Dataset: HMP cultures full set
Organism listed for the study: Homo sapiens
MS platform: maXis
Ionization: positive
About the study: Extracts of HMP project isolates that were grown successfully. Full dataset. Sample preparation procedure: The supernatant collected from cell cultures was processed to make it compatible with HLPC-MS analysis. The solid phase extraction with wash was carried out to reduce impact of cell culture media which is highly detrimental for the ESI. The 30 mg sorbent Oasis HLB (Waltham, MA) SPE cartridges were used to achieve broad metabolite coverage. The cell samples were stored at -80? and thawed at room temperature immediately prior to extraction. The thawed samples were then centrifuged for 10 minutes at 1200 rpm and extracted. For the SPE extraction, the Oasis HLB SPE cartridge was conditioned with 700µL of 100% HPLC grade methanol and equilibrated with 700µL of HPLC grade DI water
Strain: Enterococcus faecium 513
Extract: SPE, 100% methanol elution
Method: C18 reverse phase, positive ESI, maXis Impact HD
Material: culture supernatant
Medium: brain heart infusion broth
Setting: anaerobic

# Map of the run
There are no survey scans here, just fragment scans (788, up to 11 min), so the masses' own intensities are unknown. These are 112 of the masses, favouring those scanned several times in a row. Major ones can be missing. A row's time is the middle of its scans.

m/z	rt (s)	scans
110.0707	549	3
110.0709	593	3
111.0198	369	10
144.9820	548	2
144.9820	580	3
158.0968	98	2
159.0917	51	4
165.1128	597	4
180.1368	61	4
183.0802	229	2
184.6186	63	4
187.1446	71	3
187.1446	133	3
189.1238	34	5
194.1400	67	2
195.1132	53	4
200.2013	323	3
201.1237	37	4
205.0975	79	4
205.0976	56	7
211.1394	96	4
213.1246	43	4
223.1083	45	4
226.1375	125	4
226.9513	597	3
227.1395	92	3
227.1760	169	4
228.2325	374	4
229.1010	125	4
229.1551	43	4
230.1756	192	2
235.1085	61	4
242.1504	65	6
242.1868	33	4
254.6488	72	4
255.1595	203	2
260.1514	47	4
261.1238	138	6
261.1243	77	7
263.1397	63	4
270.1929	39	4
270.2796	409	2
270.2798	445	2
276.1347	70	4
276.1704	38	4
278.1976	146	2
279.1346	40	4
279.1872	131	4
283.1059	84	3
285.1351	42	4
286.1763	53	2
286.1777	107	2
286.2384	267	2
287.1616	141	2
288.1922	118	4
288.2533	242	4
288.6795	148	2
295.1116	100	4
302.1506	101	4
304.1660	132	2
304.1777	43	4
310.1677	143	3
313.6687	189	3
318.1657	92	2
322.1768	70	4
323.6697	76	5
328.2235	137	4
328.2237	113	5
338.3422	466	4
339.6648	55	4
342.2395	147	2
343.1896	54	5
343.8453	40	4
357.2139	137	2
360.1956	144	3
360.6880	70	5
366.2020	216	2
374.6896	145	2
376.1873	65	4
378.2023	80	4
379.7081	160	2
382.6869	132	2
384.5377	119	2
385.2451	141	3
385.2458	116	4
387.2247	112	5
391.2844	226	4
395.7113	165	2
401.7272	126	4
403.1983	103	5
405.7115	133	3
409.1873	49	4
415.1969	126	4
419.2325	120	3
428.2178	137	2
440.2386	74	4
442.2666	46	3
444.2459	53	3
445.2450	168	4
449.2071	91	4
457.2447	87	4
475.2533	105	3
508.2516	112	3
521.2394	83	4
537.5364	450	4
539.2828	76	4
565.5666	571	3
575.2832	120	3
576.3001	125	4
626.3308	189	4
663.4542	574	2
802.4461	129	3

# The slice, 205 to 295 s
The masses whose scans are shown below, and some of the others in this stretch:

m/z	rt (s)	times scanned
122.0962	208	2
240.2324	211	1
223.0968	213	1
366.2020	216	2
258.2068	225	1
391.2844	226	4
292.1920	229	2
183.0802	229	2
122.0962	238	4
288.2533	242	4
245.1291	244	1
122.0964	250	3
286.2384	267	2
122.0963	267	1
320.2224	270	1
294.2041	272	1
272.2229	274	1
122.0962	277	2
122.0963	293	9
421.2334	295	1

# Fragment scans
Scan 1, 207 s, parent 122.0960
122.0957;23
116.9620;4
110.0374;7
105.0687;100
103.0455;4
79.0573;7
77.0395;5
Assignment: Ion formula C8H12N+; adduct and structure open.
Assigned peaks: 77.0395 C6H5+; 105.0687 C8H9+; 122.0957 C8H12N+ precursor

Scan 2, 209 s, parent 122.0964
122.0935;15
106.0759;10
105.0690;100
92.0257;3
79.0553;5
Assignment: Ion formula C8H12N+; adduct and structure open. Class: Benzene and substituted derivatives.
Assigned peaks: 105.0690 C8H9+

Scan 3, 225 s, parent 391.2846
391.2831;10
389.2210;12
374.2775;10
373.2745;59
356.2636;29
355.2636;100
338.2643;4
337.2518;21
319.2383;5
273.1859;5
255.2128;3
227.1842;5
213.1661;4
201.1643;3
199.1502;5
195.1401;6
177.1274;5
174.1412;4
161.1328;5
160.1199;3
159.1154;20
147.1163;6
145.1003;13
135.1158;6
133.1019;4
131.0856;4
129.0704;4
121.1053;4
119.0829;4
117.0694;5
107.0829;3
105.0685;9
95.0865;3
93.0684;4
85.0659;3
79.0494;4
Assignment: Ion formula C24H39O4+; adduct and structure open. Class: Steroids and steroid derivatives.
Assigned peaks: 105.0685 C8H9+; 117.0694 C9H9+; 135.1158 C10H15+; 145.1003 C11H13+; 147.1163 C11H15+; 159.1154 C12H15+; 161.1328 C12H17+; 177.1274 C12H17O+; 273.1859 C18H25O2+; 337.2518 C24H33O+; 355.2636 C24H35O2+; 373.2745 C24H37O3+; 391.2831 C24H39O4+ precursor

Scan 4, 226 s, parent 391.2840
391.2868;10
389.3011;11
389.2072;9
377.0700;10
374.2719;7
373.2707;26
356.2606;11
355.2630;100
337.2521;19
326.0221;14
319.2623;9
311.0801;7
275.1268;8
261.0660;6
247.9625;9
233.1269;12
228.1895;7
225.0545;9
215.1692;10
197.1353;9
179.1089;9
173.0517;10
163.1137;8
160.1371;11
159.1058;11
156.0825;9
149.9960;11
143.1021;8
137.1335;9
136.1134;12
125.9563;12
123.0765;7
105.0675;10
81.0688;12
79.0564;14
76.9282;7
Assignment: Ion formula C24H39O4+; adduct and structure open. Class: Steroids and steroid derivatives.
Assigned peaks: 81.0688 C6H9+; 319.2623 C21H35O2+; 337.2521 C24H33O+; 355.2630 C24H35O2+; 373.2707 C24H37O3+; 391.2868 C24H39O4+ precursor

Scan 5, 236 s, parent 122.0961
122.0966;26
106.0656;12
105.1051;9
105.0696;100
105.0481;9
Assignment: Likely formula C8H11N ([M+H]+, ion C8H12N+).
Assigned peaks: 105.0696 C8H9+; 106.0656 C7H8N+; 122.0966 C8H12N+ precursor
Possible structures for C8H11N [M+H]+ (probability): 36% Phenethylamine, NCCc1ccccc1; 64% not listed

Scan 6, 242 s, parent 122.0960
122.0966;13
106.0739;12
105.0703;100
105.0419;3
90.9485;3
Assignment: Ion formula C8H12N+; adduct and structure open.
Assigned peaks: 105.0703 C8H9+; 122.0966 C8H12N+ precursor

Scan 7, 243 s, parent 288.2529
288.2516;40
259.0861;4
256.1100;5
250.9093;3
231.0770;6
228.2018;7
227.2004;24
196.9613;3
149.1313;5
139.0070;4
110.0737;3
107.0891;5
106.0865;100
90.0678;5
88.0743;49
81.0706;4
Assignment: [M+H]+ of C16H33NO3: Lauryl diethanolamide, CCCCCCCCCCCC(=O)N(CCO)CCO, or an isomer much like it. Class: Fatty Acyls.
Assigned peaks: 88.0743 C4H10NO+; 106.0865 C4H12NO2+; 149.1313 C11H17+; 227.2004 C14H27O2+; 288.2516 C16H34NO3+ precursor
Possible structures for C16H33NO3 [M+H]+ (probability): 15% Lauryl diethanolamide, CCCCCCCCCCCC(=O)N(CCO)CCO; 85% not listed

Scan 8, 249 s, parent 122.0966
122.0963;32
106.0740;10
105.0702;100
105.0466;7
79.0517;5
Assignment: Ion formula C8H12N+; adduct and structure open. Class: Benzene and substituted derivatives.
Assigned peaks: 105.0702 C8H9+; 122.0963 C8H12N+ precursor

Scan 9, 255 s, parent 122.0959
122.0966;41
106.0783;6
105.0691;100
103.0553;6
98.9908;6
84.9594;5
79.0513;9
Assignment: Ion formula C8H12N+; adduct and structure open. Class: Benzene and substituted derivatives.
Assigned peaks: 105.0691 C8H9+; 122.0966 C8H12N+ precursor

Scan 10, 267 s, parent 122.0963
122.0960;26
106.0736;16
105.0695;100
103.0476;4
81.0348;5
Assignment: Ion formula C8H12N+; adduct and structure open. Class: Benzene and substituted derivatives.
Assigned peaks: 105.0695 C8H9+; 122.0960 C8H12N+ precursor

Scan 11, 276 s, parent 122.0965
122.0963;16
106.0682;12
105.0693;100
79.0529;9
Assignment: Ion formula C8H12N+; adduct and structure open.
Assigned peaks: 79.0529 C6H7+; 105.0693 C8H9+; 122.0963 C8H12N+ precursor

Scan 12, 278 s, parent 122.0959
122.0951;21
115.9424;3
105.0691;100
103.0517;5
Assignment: Ion formula C8H12N+; adduct and structure open.
Assigned peaks: 105.0691 C8H9+; 122.0951 C8H12N+ precursor

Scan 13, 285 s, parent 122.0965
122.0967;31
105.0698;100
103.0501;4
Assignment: Ion formula C8H12N+; adduct and structure open.
Assigned peaks: 105.0698 C8H9+; 122.0967 C8H12N+ precursor

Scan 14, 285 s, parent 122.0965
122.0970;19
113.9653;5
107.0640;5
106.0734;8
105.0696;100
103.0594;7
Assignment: Ion formula C8H12N+; adduct and structure open. Class: Benzene and substituted derivatives.
Assigned peaks: 105.0696 C8H9+; 122.0970 C8H12N+ precursor

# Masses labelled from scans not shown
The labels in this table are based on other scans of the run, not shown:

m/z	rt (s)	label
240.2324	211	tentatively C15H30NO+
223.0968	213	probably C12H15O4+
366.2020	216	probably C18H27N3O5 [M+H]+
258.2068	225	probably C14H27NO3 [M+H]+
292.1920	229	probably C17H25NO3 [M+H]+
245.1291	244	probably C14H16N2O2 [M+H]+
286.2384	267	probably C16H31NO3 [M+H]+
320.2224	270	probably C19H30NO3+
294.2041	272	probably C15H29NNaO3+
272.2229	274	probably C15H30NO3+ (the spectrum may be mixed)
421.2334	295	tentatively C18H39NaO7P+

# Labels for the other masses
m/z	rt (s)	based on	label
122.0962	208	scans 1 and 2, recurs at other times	C8H12N+ (perhaps background, or a peak's tail)
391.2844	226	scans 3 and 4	C24H39O4+
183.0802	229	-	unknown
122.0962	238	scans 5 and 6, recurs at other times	probably C8H11N [M+H]+ (perhaps background, or a peak's tail)
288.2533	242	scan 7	Lauryl diethanolamide or an isomer, C16H33NO3 [M+H]+, usually a lab contaminant
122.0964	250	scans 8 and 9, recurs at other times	C8H12N+ (perhaps background, or a peak's tail)
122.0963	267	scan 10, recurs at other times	C8H12N+ (perhaps background, or a peak's tail)
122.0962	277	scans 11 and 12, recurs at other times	C8H12N+ (perhaps background, or a peak's tail)
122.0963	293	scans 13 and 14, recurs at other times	C8H12N+ (perhaps background, or a peak's tail)